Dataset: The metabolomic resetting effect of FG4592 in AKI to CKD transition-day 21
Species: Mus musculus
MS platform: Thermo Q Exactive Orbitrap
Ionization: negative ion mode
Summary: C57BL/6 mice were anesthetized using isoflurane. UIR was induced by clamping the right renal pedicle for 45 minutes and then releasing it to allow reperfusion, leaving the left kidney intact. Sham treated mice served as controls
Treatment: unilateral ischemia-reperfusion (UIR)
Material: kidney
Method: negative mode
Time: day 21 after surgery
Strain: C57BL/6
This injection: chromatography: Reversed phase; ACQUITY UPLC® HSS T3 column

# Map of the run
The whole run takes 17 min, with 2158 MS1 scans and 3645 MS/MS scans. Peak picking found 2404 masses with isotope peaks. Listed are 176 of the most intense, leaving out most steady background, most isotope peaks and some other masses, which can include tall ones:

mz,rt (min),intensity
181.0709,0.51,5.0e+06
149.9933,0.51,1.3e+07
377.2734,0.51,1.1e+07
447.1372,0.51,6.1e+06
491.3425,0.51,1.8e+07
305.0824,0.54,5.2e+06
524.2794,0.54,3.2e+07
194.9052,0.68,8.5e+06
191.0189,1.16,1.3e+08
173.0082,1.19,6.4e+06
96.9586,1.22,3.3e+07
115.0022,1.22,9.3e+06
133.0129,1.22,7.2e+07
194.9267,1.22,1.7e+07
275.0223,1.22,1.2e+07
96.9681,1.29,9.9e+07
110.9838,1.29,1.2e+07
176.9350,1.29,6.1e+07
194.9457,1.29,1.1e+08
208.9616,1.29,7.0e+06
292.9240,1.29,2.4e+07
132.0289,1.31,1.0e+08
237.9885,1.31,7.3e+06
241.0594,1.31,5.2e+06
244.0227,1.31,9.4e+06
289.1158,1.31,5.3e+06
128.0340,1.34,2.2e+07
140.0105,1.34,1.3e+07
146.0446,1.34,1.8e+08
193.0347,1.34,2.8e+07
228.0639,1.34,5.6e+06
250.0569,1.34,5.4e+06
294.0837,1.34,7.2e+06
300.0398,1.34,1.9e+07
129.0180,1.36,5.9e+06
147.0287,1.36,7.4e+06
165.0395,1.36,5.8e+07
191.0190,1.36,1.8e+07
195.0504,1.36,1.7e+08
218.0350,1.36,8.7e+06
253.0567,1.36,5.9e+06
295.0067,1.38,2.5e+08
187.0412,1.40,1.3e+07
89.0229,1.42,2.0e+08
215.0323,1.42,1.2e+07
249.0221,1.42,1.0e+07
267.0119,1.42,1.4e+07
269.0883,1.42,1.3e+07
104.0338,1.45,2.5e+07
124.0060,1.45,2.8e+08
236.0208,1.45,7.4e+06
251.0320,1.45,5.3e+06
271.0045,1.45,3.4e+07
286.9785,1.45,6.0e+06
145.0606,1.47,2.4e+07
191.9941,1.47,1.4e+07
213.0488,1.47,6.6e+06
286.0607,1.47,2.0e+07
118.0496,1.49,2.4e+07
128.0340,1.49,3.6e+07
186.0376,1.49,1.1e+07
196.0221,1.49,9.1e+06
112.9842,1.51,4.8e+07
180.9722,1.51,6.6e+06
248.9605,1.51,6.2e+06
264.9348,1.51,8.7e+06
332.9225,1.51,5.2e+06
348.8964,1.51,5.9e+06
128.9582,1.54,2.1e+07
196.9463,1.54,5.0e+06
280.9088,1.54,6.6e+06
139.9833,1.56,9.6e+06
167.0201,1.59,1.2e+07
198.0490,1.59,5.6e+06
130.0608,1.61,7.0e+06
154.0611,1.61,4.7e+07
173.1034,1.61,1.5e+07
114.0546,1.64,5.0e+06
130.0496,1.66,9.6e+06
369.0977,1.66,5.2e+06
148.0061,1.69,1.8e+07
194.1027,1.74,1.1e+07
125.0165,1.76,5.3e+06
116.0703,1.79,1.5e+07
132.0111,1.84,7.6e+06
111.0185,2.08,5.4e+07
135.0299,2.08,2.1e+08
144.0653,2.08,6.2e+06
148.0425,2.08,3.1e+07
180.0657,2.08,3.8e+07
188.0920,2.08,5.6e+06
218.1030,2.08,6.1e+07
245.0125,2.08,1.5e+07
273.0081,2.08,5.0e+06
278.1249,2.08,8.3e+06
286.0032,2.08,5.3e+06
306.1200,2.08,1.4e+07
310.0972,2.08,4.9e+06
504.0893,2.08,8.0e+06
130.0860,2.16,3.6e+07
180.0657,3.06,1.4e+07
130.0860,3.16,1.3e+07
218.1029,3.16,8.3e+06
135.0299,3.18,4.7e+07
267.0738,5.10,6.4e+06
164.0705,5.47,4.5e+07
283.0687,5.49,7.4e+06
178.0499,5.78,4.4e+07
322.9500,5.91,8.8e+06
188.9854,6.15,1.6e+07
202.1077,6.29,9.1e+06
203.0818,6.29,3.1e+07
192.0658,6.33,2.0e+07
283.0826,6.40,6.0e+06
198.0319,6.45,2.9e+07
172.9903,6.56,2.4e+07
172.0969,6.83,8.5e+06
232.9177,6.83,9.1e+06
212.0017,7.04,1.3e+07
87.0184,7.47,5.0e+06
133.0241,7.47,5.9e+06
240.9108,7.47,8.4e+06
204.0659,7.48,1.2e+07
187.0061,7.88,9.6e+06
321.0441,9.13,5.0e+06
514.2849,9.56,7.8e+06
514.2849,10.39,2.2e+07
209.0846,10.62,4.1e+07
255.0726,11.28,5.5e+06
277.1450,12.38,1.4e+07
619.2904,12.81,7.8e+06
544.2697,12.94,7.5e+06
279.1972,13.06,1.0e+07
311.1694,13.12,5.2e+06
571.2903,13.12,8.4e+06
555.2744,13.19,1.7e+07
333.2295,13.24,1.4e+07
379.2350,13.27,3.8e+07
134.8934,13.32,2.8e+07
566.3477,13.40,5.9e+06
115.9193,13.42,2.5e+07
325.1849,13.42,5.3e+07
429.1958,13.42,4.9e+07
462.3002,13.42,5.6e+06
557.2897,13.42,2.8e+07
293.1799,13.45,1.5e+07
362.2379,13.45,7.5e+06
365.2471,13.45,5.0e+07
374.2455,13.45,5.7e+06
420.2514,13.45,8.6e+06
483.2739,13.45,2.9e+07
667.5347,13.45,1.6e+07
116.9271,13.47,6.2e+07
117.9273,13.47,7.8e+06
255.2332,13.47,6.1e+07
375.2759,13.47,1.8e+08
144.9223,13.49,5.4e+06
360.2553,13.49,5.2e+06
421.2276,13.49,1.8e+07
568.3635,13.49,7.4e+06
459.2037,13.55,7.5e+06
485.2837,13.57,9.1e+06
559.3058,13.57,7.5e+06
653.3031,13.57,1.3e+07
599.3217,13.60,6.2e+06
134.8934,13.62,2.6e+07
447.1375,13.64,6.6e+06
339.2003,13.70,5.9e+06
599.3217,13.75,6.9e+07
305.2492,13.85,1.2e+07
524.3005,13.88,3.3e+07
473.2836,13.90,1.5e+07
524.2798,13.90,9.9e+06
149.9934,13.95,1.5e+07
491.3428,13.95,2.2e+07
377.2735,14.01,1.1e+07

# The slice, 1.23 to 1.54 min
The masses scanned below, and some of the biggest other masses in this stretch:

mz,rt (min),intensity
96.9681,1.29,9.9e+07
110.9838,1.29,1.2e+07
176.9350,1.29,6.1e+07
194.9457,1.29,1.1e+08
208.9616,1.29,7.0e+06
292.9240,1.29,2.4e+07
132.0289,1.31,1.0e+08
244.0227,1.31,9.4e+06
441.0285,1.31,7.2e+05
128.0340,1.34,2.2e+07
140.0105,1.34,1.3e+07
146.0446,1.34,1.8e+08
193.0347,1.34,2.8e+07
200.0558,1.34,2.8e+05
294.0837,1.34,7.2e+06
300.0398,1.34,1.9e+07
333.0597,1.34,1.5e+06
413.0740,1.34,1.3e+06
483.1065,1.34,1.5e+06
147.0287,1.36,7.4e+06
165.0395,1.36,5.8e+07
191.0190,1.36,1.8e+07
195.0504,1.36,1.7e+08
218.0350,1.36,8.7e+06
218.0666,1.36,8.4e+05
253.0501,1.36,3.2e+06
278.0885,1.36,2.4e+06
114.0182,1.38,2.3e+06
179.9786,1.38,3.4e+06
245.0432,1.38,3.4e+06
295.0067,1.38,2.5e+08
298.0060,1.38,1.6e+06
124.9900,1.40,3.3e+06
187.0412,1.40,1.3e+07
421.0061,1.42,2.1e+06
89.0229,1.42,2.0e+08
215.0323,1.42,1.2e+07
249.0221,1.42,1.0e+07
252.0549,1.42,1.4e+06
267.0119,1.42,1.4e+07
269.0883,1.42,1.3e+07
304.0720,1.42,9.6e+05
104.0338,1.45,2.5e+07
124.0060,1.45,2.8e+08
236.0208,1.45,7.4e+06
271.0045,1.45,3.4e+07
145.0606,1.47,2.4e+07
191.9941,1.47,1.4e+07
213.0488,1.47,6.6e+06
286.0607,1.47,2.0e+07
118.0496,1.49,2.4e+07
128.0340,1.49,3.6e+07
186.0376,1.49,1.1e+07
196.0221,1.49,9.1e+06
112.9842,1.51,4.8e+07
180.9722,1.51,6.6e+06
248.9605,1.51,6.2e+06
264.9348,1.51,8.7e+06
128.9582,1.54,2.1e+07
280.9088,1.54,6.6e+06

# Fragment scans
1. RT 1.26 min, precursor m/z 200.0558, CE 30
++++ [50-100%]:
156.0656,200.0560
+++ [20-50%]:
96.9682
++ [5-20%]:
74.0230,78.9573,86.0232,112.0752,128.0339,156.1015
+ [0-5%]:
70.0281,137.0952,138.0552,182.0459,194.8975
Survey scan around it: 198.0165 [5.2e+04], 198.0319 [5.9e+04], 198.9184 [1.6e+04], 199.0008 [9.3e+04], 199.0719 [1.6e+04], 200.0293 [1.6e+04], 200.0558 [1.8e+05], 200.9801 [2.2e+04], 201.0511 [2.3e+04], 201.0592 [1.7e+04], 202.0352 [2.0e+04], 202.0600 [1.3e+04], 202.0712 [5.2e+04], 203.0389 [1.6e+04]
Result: Ion formula C8H10NO5-; adduct and structure open. Class: Carboxylic acids and derivatives.
Assigned peaks:
- m/z 70.0281 C3H4NO-
- m/z 74.0230 C2H4NO2-
- m/z 86.0232 C3H4NO2-
- m/z 112.0752 C6H10NO- loss of C2O4
- m/z 128.0339 C5H6NO3- loss of C3H4O2
- m/z 138.0552 C7H8NO2- loss of CH2O3
- m/z 156.0656 C7H10NO3- loss of CO2
- m/z 200.0560 C8H10NO5- precursor

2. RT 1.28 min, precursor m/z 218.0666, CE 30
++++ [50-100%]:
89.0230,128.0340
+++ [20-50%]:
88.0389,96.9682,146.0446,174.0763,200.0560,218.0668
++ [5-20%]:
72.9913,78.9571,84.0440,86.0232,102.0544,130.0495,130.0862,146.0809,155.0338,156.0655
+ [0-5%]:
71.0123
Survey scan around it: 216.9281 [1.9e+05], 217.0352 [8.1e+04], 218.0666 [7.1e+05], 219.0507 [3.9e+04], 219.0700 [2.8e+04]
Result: Tentatively N-lactoylglutamic acid, CC(O)C(=O)NC(CCC(=O)O)C(=O)O (C8H13NO6, [M-H]-). Class: Carboxylic acids and derivatives.
Chance of each structure for C8H13NO6 [M-H]-:
- N-lactoylglutamic acid, CC(O)C(=O)NC(CCC(=O)O)C(=O)O (0.52)
- 2-[(2-methoxyacetyl)amino]pentanedioic acid, COCC(=O)NC(CCC(=O)O)C(=O)O (0.14)
- none of these (0.34)
Assigned peaks:
- m/z 71.0123 C3H3O2-
- m/z 72.9913 C2HO3-
- m/z 84.0440 C4H6NO-
- m/z 86.0232 C3H4NO2-
- m/z 88.0389 C3H6NO2-
- m/z 89.0230 C3H5O3-
- m/z 102.0544 C4H8NO2-
- m/z 128.0340 C5H6NO3- loss of C3H6O3
- m/z 130.0495 C5H8NO3- loss of C3H4O3
- m/z 130.0862 C6H12NO2- loss of C2O4
- m/z 146.0446 C5H8NO4- loss of C3H4O2
- m/z 146.0809 C6H12NO3- loss of C2O3
- m/z 155.0338 C7H7O4- loss of CH5NO2
- m/z 156.0655 C7H10NO3- loss of CH2O3
- m/z 174.0763 C7H12NO4- loss of CO2
- m/z 200.0560 C8H10NO5- loss of H2O
- m/z 218.0668 C8H12NO6- precursor

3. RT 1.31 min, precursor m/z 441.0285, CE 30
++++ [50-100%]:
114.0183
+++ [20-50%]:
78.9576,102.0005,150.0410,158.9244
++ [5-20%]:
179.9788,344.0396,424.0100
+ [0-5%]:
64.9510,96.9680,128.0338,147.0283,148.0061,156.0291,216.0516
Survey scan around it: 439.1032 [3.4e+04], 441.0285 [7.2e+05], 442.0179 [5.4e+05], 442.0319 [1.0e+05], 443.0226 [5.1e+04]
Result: Best ion formula, uncertain: C10H15N6O10P2-.
Chance of each structure for C10H16N6O10P2 [M-H]-:
- N=c1nc(O)c2ncn(C3OC(COP(=O)(O)OP(N)(=O)O)C(O)C3O)c2[nH]1 (0.33)
- Nc1nc(N)c2ncn(C3OC(COP(=O)(O)OP(=O)(O)O)C(O)C3O)c2n1 (0.12)
- Nc1nc2c(ncn2C2OC(COP(=O)(O)NP(=O)(O)O)C(O)C2O)c(=O)[nH]1 (0.05)
- none of these (0.50)
Assigned peaks:
- m/z 78.9576 O3P-
- m/z 114.0183 C4H4NO3-
- m/z 344.0396 C10H11N5O7P- loss of H4NO3P

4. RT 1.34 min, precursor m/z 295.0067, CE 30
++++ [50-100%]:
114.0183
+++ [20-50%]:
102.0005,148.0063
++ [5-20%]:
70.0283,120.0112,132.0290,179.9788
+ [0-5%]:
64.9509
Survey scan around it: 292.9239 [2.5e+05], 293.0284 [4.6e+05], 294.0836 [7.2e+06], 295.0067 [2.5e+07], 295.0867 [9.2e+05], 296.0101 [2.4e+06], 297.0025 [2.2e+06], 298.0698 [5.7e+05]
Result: Likely formula C8H12N2O6S2 ([M-H]-, ion C8H11N2O6S2-). Class: Carboxylic acids and derivatives.
Chance of each structure for C8H12N2O6S2 [M-H]-:
- O=CNC(CSSCC(NC=O)C(=O)O)C(=O)O (0.48)
- O=CNC(CSSCC(C=O)NC(=O)O)C(=O)O (0.12)
- NC(CSSCC(C(=O)O)N(C=O)C=O)C(=O)O (0.06)
- none of these (0.34)
Assigned peaks:
- m/z 64.9509 HS2-
- m/z 70.0283 C3H4NO-
- m/z 102.0005 C3H4NOS-
- m/z 114.0183 C4H4NO3-
- m/z 120.0112 C3H6NO2S-
- m/z 132.0290 C4H6NO4-
- m/z 148.0063 C4H6NO3S-
- m/z 179.9788 C4H6NO3S2-

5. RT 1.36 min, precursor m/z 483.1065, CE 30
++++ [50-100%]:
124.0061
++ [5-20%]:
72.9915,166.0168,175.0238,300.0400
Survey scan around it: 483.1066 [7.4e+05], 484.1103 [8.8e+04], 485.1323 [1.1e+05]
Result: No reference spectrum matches. Formula candidates: C20H23N2O10S-, score 0.15. By mass alone: 72.9915 C2HO3-.

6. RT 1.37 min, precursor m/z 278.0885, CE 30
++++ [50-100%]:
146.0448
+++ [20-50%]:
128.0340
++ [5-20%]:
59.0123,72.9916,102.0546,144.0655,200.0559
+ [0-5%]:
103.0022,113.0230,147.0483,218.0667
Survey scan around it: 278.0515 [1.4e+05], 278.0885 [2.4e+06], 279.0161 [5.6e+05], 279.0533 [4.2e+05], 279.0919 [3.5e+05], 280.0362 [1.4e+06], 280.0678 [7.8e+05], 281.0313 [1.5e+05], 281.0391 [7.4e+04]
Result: Ion formula C10H16NO8-; adduct and structure open.
Assigned peaks:
- m/z 59.0123 C2H3O2-
- m/z 72.9916 C2HO3-
- m/z 102.0546 C4H8NO2-
- m/z 103.0022 C3H3O4-
- m/z 128.0340 C5H6NO3-
- m/z 144.0655 C6H10NO3-
- m/z 146.0448 C5H8NO4-
- m/z 200.0559 C8H10NO5- loss of C2H6O3

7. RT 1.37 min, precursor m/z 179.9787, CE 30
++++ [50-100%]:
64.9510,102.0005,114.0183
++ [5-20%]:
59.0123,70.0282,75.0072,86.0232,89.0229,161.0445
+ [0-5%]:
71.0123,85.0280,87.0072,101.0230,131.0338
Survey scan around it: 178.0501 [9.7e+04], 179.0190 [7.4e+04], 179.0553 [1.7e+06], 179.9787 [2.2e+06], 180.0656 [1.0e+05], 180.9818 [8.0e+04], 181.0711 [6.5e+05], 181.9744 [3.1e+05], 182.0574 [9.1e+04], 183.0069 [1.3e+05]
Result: Comes out with scan 4, whose fragments include this mass, so it may be a piece formed before the scan. Without that clue: Ion formula C4H6NO3S2-; adduct and structure open. Class: Carboxylic acids and derivatives.
Assigned peaks:
- m/z 59.0123 C2H3O2-
- m/z 64.9510 HS2-
- m/z 70.0282 C3H4NO-
- m/z 75.0072 C2H3O3-
- m/z 85.0280 C4H5O2- loss of HNOS2
- m/z 86.0232 C3H4NO2- loss of CH2OS2
- m/z 89.0229 C3H5O3- loss of CHNS2
- m/z 101.0230 C4H5O3- loss of HNS2
- m/z 102.0005 C3H4NOS- loss of CH2O2S
- m/z 114.0183 C4H4NO3- loss of H2S2

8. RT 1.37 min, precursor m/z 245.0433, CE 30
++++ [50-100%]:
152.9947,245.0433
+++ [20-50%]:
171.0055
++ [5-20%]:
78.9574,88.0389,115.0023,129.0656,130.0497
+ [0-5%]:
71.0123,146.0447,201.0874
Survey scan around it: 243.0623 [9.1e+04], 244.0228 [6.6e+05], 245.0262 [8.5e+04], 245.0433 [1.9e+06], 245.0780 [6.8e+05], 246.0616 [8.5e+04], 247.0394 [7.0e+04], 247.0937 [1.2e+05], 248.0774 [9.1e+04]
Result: Ion formula C6H14O8P-; adduct and structure open.
Assigned peaks:
- m/z 78.9574 O3P-
- m/z 115.0023 C4H3O4-
- m/z 152.9947 C3H6O5P- loss of C3H8O3
- m/z 171.0055 C3H8O6P- loss of C3H6O2
- m/z 245.0433 C6H14O8P- precursor

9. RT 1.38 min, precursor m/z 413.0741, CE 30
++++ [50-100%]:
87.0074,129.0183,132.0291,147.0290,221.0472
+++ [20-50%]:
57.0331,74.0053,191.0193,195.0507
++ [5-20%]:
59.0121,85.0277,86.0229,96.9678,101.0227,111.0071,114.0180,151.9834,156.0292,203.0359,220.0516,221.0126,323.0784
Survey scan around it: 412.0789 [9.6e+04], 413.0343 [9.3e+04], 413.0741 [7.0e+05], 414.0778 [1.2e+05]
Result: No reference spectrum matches. Formula candidates: C15H17N4O8S-, score 0.31. By mass alone: 114.0180 C4H4NO3-, 87.0074 C3H3O3-, 86.0229 C3H4NO2-, 59.0121 C2H3O2-, 57.0331 C3H5O-.

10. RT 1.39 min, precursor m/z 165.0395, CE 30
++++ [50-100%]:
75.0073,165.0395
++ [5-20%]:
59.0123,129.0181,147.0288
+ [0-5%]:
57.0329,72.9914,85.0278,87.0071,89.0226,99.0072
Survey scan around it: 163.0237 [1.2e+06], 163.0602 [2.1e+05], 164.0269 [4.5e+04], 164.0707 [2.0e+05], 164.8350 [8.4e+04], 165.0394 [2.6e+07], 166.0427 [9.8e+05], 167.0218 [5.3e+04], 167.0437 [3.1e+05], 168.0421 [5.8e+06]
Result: Ion formula C5H9O6-; adduct and structure open. Class: Organooxygen compounds.
Assigned peaks:
- m/z 57.0329 C3H5O-
- m/z 59.0123 C2H3O2-
- m/z 72.9914 C2HO3- loss of C3H8O3
- m/z 75.0073 C2H3O3- loss of C3H6O3
- m/z 85.0278 C4H5O2- loss of CH4O4
- m/z 87.0071 C3H3O3- loss of C2H6O3
- m/z 89.0226 C3H5O3- loss of C2H4O3
- m/z 99.0072 C4H3O3-
- m/z 129.0181 C5H5O4- loss of 2 H2O
- m/z 147.0288 C5H7O5- loss of H2O
- m/z 165.0395 C5H9O6- precursor

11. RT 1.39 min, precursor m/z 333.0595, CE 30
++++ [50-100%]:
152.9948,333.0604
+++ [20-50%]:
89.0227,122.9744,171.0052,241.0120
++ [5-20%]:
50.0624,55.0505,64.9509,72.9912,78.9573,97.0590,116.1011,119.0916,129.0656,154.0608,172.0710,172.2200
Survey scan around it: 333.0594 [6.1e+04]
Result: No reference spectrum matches. Formula candidates: C10H14N4O7P-, score 0.44. Neutral losses: C6H10O5 to 171.0052, C6H12O6 to 152.9948. By mass alone: 89.0227 C3H5O3-, 72.9912 C2HO3-. Often a marker: 89.0227 (lactate); isomers are possible.

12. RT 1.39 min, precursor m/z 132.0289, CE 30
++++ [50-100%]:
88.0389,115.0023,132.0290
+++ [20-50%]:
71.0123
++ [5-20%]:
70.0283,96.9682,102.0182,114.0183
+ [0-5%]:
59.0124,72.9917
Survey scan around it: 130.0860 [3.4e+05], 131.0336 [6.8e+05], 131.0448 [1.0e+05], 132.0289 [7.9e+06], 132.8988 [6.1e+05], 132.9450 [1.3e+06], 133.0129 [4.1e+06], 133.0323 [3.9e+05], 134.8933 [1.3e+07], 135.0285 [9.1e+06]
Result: Ion formula C4H6NO4-; adduct and structure open. Class: Carboxylic acids and derivatives.
Assigned peaks:
- m/z 59.0124 C2H3O2- loss of C2H3NO2
- m/z 70.0283 C3H4NO- loss of CH2O3
- m/z 71.0123 C3H3O2- loss of CH3NO2
- m/z 72.9917 C2HO3- loss of C2H5NO
- m/z 88.0389 C3H6NO2- loss of CO2
- m/z 102.0182 C3H4NO3- loss of CH2O
- m/z 114.0183 C4H4NO3- loss of H2O
- m/z 115.0023 C4H3O4- loss of NH3
- m/z 132.0290 C4H6NO4- precursor

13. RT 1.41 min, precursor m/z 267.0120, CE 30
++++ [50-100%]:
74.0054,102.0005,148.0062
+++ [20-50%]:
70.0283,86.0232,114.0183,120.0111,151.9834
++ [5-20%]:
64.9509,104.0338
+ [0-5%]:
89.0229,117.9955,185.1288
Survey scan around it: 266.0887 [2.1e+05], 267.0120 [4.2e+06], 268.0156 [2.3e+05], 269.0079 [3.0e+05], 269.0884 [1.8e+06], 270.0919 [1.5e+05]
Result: Ion formula C7H11N2O5S2-; adduct and structure open. Class: Carboxylic acids and derivatives.
Assigned peaks:
- m/z 64.9509 HS2-
- m/z 70.0283 C3H4NO-
- m/z 74.0054 C2H4NS-
- m/z 86.0232 C3H4NO2-
- m/z 102.0005 C3H4NOS-
- m/z 104.0338 C3H6NO3-
- m/z 114.0183 C4H4NO3-
- m/z 120.0111 C3H6NO2S-
- m/z 148.0062 C4H6NO3S-
- m/z 151.9834 C3H6NO2S2-

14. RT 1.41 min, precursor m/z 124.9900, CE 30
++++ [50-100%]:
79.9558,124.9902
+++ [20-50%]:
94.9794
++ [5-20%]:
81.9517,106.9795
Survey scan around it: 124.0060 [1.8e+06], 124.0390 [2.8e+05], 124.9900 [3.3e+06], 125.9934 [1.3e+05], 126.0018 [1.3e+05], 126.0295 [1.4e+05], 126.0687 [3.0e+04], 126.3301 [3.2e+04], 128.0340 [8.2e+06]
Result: Likely inorganic or metal-containing ion.

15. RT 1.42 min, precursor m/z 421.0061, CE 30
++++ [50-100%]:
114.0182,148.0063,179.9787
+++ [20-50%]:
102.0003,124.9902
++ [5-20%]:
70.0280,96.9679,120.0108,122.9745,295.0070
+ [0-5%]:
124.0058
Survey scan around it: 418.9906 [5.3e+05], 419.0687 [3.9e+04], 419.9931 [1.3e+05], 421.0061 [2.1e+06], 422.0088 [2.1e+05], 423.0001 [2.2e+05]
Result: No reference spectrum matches. Formula candidates: C9H15N2O13P2-, score 0.08. By mass alone: 114.0182 C4H4NO3-, 70.0280 C3H4NO-.

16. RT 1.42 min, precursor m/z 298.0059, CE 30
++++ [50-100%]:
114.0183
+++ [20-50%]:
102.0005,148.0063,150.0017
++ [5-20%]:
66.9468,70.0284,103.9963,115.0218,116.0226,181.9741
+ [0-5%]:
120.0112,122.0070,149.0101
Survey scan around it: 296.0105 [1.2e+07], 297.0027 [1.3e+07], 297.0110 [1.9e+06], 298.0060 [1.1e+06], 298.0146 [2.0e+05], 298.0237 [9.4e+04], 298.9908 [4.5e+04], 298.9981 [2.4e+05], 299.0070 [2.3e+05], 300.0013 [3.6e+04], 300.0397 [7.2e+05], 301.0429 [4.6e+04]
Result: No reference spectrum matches. No confident formula. By mass alone: 114.0183 C4H4NO3-, 70.0284 C3H4NO-.

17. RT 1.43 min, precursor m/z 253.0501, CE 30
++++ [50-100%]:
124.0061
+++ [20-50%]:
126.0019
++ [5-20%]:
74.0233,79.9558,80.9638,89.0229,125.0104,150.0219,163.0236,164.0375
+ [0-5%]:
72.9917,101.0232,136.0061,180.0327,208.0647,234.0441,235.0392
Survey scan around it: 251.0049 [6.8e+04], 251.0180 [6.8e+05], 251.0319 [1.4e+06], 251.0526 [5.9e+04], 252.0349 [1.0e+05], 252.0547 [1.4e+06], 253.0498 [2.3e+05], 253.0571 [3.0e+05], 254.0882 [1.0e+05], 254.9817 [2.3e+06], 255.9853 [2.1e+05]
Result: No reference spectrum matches. Formula candidates: C7H13N2O6S-, score 0.26. Neutral losses: C5H7NO3 to 124.0061. By mass alone: 89.0229 C3H5O3-, 74.0233 C2H4NO2-. Often a marker: 74.0233 (glycinate); isomers are possible. The spectrum may be mixed.

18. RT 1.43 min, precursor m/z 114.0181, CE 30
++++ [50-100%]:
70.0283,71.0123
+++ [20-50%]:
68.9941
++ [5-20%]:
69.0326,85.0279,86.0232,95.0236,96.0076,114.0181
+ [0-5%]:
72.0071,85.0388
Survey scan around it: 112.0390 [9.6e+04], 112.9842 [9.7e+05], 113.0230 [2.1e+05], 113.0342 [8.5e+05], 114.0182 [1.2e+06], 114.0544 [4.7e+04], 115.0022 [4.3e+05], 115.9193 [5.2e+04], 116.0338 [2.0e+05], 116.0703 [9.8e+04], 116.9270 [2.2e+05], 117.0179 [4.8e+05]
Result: Appears at about the same time as scan 4, which has this ion among its fragments, so it may be a piece formed before the scan. Going by this scan only: Likely formula C4H5NO3 ([M-H]-, ion C4H4NO3-).
Chance of each structure for C4H5NO3 [M-H]-:
- Maleamic acid, NC(=O)C=CC(=O)O (0.32)
- 4-oxoazetidine-2-carboxylic acid, O=C1CC(C(=O)O)N1 (0.04)
- none of these (0.64)
Assigned peaks:
- m/z 70.0283 C3H4NO- loss of CO2
- m/z 71.0123 C3H3O2- loss of HNCO
- m/z 72.0071 C2H2NO2- loss of C2H2O
- m/z 86.0232 C3H4NO2- loss of CO
- m/z 96.0076 C4H2NO2- loss of H2O
- m/z 114.0181 C4H4NO3- precursor

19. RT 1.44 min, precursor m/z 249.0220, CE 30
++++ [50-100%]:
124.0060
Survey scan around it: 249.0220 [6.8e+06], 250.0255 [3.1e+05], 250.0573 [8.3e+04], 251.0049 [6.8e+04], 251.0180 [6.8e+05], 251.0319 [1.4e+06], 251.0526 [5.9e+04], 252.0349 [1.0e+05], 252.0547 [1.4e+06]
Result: Best ion formula, uncertain: C4H13N2O6S2-. Another ion of the same compound would help confirm this.
Assigned peaks:
- m/z 124.0060 C2H6NO3S-

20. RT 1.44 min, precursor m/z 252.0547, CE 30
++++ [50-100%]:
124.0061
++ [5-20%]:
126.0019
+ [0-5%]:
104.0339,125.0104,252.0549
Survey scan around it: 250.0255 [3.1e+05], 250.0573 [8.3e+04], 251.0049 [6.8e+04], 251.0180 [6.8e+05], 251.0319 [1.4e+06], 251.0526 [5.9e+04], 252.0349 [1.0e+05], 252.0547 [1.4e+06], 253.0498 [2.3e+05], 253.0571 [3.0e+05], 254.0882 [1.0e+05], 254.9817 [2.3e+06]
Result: Likely formula C8H15NO6S ([M-H]-, ion C8H14NO6S-). This scan alone may not settle the call.
Assigned peaks:
- m/z 124.0061 C2H6NO3S-
- m/z 252.0549 C8H14NO6S- precursor

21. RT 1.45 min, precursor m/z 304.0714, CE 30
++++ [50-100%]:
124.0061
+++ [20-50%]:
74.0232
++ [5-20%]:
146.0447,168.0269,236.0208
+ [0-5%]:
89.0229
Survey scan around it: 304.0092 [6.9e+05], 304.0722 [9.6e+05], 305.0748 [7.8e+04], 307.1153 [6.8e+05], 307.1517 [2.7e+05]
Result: Best ion formula, uncertain: C8H18NO9S-. Another ion of the same compound would help confirm this.
Assigned peaks:
- m/z 74.0232 C2H4NO2-
- m/z 89.0229 C3H5O3-
- m/z 124.0061 C2H6NO3S-
- m/z 146.0447 C5H8NO4-
- m/z 168.0269 C7H6NO4-
- m/z 236.0208 C7H10NO6S-

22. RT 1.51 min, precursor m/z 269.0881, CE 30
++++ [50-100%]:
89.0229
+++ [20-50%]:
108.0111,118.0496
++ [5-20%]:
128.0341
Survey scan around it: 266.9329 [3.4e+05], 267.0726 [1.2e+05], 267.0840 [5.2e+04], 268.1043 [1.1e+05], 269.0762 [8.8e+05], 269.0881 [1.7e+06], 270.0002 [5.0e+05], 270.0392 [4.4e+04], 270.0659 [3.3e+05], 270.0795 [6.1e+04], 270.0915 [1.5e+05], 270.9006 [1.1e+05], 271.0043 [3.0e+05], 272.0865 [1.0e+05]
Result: Ion formula C9H17O9-; adduct and structure open. This scan alone may not settle the call.
Chance of each structure:
- [(2S,3S,4R)-2,3,4,5-tetrahydroxypentyl] 2-hydroxypropanoate, CC(O)C(=O)OCC(O)C(O)C(O)CO as [M+HCOO]- (0.14)
- CC(O)C(=O)OC(O)C(O)C(O)C(O)C(O)CO as [M-H]- (0.08)
- none of these (0.78)
Assigned peaks:
- m/z 89.0229 C3H5O3-

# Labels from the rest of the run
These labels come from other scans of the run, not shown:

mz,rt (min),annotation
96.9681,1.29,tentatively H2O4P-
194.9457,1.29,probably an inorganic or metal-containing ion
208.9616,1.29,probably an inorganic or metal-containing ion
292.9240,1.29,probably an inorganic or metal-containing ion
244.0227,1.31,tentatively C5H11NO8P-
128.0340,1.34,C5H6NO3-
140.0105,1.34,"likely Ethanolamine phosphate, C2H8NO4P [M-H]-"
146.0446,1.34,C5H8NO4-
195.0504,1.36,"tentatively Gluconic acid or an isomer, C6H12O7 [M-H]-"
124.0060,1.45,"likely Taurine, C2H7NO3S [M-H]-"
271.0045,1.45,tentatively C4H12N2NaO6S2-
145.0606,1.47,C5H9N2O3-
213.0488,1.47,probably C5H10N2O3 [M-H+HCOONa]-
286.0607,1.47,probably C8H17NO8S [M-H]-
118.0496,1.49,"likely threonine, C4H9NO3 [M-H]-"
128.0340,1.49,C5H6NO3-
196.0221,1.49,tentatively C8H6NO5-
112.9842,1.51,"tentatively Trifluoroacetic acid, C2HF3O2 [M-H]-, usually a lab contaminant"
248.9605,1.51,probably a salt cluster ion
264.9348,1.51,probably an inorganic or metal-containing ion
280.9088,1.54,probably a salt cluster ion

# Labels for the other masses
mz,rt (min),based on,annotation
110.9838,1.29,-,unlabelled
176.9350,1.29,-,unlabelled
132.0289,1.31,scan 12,C4H6NO4-
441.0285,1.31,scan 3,tentatively C10H15N6O10P2-
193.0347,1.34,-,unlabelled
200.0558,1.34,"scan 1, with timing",probably [M-H-H2O]- of the molecule that gives 218.0666 (tentatively N-lactoylglutamic acid)
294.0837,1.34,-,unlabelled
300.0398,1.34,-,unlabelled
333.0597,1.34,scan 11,unlabelled
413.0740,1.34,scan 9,unlabelled
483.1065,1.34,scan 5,unlabelled
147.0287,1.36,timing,probably an in-source fragment of the molecule that gives 165.0395 (C5H9O6-)
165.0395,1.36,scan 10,C5H9O6-
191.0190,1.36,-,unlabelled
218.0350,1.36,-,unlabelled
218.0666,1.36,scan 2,"tentatively N-lactoylglutamic acid, C8H13NO6 [M-H]-"
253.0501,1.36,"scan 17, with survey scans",probably an isotope peak of 251.0522
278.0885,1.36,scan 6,C10H16NO8-
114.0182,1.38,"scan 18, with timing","C4H4NO3-, probably an in-source fragment of the molecule that gives 295.0067 (C8H12N2O6S2)"
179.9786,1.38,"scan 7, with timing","C4H6NO3S2-, probably an in-source fragment of the molecule that gives 295.0067 (C8H12N2O6S2)"
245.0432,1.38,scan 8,C6H14O8P-
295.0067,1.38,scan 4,probably C8H12N2O6S2 [M-H]-
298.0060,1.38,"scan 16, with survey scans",probably an isotope peak of 295.0067
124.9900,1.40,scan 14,probably an inorganic or metal-containing ion
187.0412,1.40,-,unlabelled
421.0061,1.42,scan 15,unlabelled
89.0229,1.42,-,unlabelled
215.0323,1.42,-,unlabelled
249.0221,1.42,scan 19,tentatively C4H13N2O6S2-
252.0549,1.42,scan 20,probably C8H15NO6S [M-H]-
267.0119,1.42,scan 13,C7H11N2O5S2-
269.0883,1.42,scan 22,probably C9H17O9-
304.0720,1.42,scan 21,tentatively C8H18NO9S-
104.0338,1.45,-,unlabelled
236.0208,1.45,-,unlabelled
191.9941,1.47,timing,probably [M-H+HCOONa]- of the molecule that gives 124.0060 (likely Taurine)
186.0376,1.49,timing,probably [M-H+HCOONa]- of the molecule that gives 118.0496 (likely threonine)
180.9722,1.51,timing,"probably [M-H+HCOONa]- of the molecule that gives 112.9842 (tentatively Trifluoroacetic acid), usually a lab contaminant"
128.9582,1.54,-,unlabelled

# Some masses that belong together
- At 1.36 min, 2 masses probably come from one molecule, tentatively N-lactoylglutamic acid (C8H13NO6): 218.0666 [M-H]- and 200.0558 [M-H-H2O]-.
- At 1.38 min, 3 masses probably come from one molecule, C8H12N2O6S2: 295.0067 [M-H]-, 114.0182 fragment and 179.9786 fragment.
- At 1.45 min, 2 masses probably come from one molecule, likely Taurine (C2H7NO3S): 124.0060 [M-H]- and 191.9941 [M-H+HCOONa]-.
- At 1.49 min, 2 masses probably come from one molecule, likely threonine (C4H9NO3): 118.0496 [M-H]- and 186.0376 [M-H+HCOONa]-.
- At 1.51 min, 2 masses probably come from one molecule, tentatively Trifluoroacetic acid (C2HF3O2), usually a lab contaminant: 112.9842 [M-H]- and 180.9722 [M-H+HCOONa]-.